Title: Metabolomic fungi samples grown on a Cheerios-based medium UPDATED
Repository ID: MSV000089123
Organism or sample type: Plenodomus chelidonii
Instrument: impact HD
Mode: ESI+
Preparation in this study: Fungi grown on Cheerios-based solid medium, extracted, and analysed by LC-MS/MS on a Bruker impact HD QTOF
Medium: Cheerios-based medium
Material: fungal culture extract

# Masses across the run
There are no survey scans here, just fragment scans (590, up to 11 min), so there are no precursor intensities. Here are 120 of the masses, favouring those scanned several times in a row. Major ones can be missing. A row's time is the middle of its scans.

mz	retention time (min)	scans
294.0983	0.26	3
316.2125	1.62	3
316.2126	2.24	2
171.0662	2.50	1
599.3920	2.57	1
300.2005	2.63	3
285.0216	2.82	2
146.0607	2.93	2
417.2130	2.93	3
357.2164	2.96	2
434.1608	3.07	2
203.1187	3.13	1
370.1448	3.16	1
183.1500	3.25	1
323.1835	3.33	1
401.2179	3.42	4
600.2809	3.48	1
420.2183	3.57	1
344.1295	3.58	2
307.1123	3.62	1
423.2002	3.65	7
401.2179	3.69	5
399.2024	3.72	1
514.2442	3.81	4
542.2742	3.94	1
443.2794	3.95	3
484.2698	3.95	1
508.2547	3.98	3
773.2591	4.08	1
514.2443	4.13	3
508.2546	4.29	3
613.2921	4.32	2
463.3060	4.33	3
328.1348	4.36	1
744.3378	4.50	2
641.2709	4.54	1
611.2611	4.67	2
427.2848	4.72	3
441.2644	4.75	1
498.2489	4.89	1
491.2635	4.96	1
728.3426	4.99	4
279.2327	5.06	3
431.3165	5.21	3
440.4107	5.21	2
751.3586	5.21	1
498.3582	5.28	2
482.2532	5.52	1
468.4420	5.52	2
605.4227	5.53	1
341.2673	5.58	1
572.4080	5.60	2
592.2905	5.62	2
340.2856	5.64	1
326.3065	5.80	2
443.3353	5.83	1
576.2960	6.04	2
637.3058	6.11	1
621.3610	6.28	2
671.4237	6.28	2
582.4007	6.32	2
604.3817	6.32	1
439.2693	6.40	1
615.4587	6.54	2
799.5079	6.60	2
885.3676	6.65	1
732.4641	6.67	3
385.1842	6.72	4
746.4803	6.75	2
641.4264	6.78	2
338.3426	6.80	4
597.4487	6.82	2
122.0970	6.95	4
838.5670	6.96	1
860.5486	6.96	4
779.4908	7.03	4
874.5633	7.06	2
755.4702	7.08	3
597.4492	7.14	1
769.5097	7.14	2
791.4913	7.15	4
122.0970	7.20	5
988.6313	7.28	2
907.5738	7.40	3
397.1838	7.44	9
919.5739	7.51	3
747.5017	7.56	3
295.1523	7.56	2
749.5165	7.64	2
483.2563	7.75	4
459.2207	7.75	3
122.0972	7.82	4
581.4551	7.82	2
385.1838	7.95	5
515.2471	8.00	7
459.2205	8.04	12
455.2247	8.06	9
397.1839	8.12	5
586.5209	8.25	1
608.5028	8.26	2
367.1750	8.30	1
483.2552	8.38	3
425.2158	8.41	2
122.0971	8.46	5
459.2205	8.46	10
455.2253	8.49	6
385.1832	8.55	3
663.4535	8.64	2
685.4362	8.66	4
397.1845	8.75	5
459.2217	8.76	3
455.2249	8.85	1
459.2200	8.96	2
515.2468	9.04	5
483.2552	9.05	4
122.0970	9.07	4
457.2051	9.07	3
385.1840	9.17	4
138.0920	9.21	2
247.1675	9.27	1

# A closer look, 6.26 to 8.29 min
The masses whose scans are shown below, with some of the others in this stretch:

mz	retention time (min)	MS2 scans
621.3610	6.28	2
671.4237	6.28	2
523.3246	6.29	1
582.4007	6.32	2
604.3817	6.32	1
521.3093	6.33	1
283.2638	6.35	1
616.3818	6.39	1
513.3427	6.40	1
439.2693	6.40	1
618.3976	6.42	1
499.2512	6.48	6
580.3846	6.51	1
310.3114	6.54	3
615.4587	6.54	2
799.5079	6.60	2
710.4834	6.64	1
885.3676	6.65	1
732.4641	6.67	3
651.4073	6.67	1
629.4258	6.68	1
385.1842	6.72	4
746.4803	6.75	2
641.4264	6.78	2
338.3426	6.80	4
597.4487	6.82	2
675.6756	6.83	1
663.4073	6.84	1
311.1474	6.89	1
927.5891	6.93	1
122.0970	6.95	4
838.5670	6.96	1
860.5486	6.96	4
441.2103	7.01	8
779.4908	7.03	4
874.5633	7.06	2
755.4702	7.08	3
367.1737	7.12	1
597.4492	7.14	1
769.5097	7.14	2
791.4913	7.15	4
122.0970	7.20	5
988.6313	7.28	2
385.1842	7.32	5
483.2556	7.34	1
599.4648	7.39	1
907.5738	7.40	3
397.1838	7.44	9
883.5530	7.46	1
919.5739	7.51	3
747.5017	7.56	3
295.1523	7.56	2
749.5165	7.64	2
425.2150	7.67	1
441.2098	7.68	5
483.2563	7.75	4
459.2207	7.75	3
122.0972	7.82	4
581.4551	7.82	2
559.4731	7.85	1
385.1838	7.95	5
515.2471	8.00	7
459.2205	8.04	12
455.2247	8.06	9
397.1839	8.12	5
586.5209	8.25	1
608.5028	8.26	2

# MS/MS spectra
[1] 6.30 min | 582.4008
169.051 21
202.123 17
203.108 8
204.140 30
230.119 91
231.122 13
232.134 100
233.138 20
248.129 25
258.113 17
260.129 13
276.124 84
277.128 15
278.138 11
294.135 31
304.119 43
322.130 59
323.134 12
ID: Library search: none. Formula: undetermined.

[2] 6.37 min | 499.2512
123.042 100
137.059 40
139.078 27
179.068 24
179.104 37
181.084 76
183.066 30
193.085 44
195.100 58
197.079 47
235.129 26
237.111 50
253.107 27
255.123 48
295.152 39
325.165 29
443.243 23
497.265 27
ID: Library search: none. Formula: undetermined.

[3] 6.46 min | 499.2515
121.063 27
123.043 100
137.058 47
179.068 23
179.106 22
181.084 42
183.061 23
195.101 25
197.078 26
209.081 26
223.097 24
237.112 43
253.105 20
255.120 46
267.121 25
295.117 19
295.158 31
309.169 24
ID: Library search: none. Formula: undetermined.

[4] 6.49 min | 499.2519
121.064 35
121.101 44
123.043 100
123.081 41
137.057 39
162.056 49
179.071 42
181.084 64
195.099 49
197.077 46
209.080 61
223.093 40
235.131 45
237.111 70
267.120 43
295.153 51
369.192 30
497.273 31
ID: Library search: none. Formula: undetermined. Small ions: 123.081 C8H11O+.

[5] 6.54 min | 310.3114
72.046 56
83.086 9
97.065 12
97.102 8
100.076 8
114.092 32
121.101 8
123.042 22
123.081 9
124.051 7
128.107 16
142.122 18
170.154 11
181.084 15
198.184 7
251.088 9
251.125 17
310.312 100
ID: Ion formula probably C20H40NO+.

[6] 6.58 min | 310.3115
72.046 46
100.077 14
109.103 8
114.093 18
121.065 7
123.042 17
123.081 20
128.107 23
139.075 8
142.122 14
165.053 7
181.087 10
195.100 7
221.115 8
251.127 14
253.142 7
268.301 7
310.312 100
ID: Ion formula probably C20H40NO+.

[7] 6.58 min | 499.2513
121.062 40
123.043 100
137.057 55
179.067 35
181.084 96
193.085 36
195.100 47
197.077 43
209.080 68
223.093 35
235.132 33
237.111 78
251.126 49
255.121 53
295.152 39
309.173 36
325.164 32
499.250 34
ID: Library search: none. Formula: undetermined.

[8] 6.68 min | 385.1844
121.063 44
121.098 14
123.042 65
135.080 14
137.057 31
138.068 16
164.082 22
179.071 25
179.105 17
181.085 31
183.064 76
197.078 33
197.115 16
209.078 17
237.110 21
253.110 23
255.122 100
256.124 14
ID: Ion formula probably C17H30NaO8+. Estimated probability 0.60.

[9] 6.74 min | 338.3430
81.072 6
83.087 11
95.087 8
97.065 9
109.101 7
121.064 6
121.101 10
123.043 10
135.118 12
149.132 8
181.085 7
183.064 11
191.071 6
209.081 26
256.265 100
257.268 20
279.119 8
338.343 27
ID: C22H44NO+; most likely C22H43NO as [M+H]+. No structure assigned. A better scan would help confirm this. Estimated probability 0.93.

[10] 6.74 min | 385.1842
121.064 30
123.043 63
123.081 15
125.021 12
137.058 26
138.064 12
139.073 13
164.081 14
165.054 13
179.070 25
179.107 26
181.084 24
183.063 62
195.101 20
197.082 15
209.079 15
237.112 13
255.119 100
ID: Ion formula probably C17H30NaO8+. Estimated probability 0.60.

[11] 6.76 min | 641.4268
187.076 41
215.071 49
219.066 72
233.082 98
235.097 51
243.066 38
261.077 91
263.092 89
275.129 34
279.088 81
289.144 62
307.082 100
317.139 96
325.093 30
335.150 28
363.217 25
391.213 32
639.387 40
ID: Ion formula probably C35H61O10+. Another ion of the same compound would help confirm this. Estimated probability 0.61.

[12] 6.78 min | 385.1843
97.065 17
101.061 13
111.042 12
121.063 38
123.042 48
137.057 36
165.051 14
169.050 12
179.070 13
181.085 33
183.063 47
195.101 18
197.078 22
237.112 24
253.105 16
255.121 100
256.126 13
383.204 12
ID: Ion formula probably C17H30NaO8+. Estimated probability 0.60.

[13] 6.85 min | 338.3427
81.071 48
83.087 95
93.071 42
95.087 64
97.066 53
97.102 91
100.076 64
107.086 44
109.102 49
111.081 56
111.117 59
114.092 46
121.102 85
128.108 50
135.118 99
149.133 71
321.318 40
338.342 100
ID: C22H44NO+; most likely C22H43NO as [M+H]+. No structure assigned. Estimated probability 0.96.

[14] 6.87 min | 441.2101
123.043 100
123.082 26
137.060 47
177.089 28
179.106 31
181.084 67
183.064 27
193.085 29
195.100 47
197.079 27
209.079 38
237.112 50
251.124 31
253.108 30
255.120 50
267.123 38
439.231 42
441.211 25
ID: C20H34NaO9+; most likely C20H34O9 as [M+Na]+. No structure assigned. A better scan would help confirm this. Estimated probability 0.80.

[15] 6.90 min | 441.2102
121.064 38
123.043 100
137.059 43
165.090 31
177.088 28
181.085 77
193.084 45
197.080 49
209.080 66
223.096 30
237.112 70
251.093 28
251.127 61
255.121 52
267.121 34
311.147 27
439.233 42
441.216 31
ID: C20H34NaO9+; most likely C20H34O9 as [M+Na]+. No structure assigned. A better scan would help confirm this. Estimated probability 0.79.

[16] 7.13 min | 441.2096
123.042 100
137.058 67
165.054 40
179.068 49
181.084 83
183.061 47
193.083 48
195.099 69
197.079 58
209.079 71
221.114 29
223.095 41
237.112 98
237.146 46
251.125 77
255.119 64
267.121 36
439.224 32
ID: Ion formula probably C20H34NaO9+. A better scan would help confirm this. Estimated probability 0.77.

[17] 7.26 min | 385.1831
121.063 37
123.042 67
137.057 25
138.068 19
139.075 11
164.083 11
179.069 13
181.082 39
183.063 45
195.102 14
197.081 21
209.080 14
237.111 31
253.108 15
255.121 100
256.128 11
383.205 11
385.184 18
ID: Ion formula probably C17H30NaO8+. Estimated probability 0.60.

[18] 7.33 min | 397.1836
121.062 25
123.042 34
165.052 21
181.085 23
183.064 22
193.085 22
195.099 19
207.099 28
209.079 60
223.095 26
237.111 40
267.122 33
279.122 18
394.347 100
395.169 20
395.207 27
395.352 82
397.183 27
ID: Ion formula probably C18H30NaO8+. A better scan would help confirm this. Estimated probability 0.75.

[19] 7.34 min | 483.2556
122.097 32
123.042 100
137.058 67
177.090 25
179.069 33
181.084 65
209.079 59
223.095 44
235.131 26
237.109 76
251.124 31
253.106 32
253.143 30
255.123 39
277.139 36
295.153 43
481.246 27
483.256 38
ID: Ion formula probably C23H40NaO9+. A better scan would help confirm this. Estimated probability 0.56.

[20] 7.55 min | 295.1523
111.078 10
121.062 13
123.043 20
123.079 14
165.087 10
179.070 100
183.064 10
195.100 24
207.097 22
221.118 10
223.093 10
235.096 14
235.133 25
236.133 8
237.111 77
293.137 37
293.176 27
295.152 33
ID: Ion formula probably C14H24NaO5+. Estimated probability 0.80.
Possible structures for C14H24O5 [M+Na]+ (probability): 1,2-bis[(4S)-2,2-dimethyl-1,3-dioxolan-4-yl]but-3-en-2-ol, C=CC(O)(CC1COC(C)(C)O1)C1COC(C)(C)O1, p=0.16 | none of these, p=0.84

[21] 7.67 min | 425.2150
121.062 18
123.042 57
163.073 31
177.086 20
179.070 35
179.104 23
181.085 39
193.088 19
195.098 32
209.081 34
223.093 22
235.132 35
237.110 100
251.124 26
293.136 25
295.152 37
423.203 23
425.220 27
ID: C20H34NaO8+; most likely C20H34O8 as [M+Na]+. No structure assigned.

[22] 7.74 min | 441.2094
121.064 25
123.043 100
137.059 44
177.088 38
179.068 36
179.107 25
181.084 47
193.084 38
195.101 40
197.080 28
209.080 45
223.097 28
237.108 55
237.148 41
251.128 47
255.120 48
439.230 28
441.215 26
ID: C20H34NaO9+; most likely C20H34O9 as [M+Na]+. No structure assigned. A better scan would help confirm this. Estimated probability 0.71.

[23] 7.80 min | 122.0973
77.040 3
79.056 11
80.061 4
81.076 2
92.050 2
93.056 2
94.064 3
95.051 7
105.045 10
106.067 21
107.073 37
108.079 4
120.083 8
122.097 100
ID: Ion formula probably C8H12N+. A better scan would help confirm this.

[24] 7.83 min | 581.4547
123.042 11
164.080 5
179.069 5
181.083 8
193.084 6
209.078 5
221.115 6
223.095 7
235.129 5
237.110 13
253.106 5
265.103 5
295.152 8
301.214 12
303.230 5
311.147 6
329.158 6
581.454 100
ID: Ion formula probably C36H62NaO4+. Another ion of the same compound would help confirm this.

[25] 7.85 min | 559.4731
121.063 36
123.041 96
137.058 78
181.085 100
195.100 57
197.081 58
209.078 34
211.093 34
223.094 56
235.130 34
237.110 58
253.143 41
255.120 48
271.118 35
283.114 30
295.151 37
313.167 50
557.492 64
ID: Ion formula probably C36H63O4+. A better scan would help confirm this. Some main peaks are unassigned, so the spectrum may be mixed.

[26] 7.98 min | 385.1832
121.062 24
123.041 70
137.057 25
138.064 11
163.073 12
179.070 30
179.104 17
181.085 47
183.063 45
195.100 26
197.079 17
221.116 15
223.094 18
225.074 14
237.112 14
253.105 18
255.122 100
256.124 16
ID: Ion formula probably C17H30NaO8+. Estimated probability 0.60.

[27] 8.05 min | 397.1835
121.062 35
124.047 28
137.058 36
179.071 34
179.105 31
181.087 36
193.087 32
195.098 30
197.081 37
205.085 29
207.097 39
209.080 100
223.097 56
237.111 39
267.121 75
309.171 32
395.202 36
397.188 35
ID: C18H30NaO8+; most likely C18H30O8 as [M+Na]+. No structure assigned. A better scan would help confirm this. Estimated probability 0.81.

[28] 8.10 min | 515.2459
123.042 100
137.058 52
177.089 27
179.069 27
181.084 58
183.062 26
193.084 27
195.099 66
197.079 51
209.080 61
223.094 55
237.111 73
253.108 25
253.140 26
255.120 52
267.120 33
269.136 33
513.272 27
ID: Ion formula probably C23H40NaO11+. A better scan would help confirm this. Estimated probability 0.71.

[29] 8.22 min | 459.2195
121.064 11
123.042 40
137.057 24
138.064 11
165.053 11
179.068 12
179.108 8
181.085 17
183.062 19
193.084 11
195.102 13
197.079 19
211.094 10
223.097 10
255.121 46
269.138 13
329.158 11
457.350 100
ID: Reads as magnesium adduct ion (MgC16H38N3O8Cl+). Estimated probability 0.85.

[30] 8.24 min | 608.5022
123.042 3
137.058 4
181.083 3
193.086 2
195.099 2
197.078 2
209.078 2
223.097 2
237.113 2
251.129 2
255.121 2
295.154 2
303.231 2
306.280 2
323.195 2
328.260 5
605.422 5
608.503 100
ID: Ion formula probably C38H67NNaO3+. Another ion of the same compound would help confirm this.

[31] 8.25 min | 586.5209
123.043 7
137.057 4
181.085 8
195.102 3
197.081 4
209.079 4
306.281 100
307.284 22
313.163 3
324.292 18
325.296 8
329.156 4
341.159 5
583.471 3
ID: C38H68NO3+; most likely C38H67NO3 as [M+H]+. No structure assigned. Estimated probability 0.86. Class: Fatty Acyls. A better scan would help confirm this.
Possible structures for C38H67NO3 [M+H]+ (probability): CCCCCC=CCC=CCCCCCCCC(=O)NCCOC(=O)CCCCCCCC=CCC=CCCCCC (in silico), p=0.14 | CCCCCC=CCC=CCCCCCCCC(=O)N(CCO)C(=O)CCCCCCCC=CCC=CCCCCC, p=0.11 | none of these, p=0.75

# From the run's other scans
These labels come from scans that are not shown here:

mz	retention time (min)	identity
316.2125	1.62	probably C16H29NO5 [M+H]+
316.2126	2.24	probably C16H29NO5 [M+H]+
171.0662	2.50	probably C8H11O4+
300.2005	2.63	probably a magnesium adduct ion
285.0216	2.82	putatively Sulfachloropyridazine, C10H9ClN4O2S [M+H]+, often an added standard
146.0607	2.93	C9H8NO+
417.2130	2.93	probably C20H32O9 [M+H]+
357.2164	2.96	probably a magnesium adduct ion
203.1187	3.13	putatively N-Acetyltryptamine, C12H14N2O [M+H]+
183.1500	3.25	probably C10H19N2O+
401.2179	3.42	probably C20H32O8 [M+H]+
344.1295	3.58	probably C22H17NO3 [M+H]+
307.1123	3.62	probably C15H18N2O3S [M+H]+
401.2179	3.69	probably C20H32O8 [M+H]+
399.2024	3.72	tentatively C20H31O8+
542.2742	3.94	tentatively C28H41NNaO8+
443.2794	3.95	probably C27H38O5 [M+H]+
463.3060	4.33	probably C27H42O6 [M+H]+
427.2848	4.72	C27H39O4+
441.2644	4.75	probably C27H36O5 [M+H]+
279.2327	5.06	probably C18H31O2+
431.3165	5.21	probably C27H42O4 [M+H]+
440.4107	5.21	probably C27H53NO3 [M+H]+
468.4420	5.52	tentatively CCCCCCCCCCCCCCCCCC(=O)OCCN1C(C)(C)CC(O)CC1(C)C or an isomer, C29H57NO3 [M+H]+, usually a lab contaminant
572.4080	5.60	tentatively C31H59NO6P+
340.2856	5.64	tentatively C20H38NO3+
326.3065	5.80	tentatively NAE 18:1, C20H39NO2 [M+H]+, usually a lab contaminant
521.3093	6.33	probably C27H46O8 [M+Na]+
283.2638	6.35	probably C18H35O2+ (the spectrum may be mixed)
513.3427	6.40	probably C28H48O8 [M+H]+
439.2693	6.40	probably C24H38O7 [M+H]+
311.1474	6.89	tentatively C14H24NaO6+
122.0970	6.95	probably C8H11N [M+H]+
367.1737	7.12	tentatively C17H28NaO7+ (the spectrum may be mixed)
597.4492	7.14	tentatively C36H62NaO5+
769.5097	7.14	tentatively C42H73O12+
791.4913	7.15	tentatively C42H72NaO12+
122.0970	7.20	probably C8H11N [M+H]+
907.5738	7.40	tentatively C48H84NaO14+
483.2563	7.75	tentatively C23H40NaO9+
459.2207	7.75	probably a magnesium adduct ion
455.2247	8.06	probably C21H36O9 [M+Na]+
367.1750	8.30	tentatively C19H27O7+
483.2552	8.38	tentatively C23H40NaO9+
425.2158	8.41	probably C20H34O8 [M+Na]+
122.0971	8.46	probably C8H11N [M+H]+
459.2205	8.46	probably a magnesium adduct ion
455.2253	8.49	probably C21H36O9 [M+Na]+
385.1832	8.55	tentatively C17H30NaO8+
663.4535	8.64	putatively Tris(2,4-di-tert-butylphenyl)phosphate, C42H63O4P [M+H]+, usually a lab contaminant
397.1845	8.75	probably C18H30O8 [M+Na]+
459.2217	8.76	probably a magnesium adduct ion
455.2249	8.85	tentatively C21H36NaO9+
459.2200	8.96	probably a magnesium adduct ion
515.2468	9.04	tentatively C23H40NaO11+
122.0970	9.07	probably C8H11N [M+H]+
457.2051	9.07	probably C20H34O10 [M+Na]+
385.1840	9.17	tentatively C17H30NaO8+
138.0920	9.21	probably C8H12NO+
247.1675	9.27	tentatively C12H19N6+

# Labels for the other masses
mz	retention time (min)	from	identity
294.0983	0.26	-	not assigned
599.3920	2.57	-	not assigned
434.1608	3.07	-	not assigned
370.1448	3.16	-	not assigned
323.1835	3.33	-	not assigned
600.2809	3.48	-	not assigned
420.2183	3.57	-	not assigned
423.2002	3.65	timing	probably [M+Na]+ of the molecule that gives 401.2179 (C20H32O8)
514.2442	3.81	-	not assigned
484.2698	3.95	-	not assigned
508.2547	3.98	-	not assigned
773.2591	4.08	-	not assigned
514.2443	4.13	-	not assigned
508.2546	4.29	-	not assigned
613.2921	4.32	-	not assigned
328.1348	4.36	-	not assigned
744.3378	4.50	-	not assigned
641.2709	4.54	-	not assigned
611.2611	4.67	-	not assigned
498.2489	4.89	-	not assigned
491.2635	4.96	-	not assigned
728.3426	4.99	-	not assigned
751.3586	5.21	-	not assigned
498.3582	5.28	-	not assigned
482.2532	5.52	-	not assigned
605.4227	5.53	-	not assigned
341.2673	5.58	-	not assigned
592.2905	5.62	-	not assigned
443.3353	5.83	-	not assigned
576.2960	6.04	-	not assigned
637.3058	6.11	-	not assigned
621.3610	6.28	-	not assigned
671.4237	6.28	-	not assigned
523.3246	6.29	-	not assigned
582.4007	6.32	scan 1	not assigned
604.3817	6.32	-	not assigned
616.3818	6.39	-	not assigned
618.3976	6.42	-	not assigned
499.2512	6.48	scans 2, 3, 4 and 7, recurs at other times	not assigned (perhaps background, or a peak's tail)
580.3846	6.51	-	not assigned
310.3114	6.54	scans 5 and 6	tentatively C20H40NO+
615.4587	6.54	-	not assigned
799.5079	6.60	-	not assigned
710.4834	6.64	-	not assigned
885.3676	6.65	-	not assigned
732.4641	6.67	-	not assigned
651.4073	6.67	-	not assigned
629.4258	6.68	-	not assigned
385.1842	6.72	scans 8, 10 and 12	tentatively C17H30NaO8+
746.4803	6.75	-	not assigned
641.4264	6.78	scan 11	tentatively C35H61O10+
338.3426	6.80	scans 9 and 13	probably C22H43NO [M+H]+
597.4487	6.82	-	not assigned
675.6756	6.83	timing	probably [2M+H]+ of the molecule that gives 338.3426 (C22H43NO)
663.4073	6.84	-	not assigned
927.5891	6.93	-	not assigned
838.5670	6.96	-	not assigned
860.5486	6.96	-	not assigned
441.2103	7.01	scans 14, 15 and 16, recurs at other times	probably C20H34O9 [M+Na]+ (perhaps background, or a peak's tail)
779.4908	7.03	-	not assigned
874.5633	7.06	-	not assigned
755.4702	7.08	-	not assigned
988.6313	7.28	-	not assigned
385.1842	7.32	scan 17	tentatively C17H30NaO8+
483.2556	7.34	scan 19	tentatively C23H40NaO9+
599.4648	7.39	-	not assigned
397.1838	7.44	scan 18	tentatively C18H30NaO8+
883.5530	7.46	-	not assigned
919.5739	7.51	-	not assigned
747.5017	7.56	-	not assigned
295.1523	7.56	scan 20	tentatively C14H24NaO5+
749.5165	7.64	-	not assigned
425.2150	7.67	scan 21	probably C20H34O8 [M+Na]+
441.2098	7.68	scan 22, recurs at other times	probably C20H34O9 [M+Na]+ (perhaps background, or a peak's tail)
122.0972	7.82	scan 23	tentatively C8H12N+
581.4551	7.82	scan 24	tentatively C36H62NaO4+
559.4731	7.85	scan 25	tentatively C36H63O4+ (the spectrum may be mixed)
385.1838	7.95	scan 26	tentatively C17H30NaO8+
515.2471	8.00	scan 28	tentatively C23H40NaO11+
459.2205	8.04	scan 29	probably a magnesium adduct ion
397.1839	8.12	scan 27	probably C18H30O8 [M+Na]+
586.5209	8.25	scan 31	probably C38H67NO3 [M+H]+
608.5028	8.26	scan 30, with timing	probably [M+Na]+ of the molecule that gives 586.5209 (C38H67NO3)
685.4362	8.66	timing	probably [M+Na]+ of the molecule that gives 663.4535 (putatively Tris(2,4-di-tert-butylphenyl)phosphate), usually a lab contaminant
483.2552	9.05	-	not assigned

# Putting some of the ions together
- At 3.69 min, 2 masses probably come from one molecule, C20H32O8: 401.2179 [M+H]+ and 423.2002 [M+Na]+.
- At 6.80 min, 2 masses probably come from one molecule, C22H43NO: 338.3426 [M+H]+ and 675.6756 [2M+H]+.
- At 8.25 min, 2 masses probably come from one molecule, C38H67NO3: 586.5209 [M+H]+ and 608.5028 [M+Na]+.
- At 8.64 min, 2 masses probably come from one molecule, putatively Tris(2,4-di-tert-butylphenyl)phosphate (C42H63O4P), usually a lab contaminant: 663.4535 [M+H]+ and 685.4362 [M+Na]+.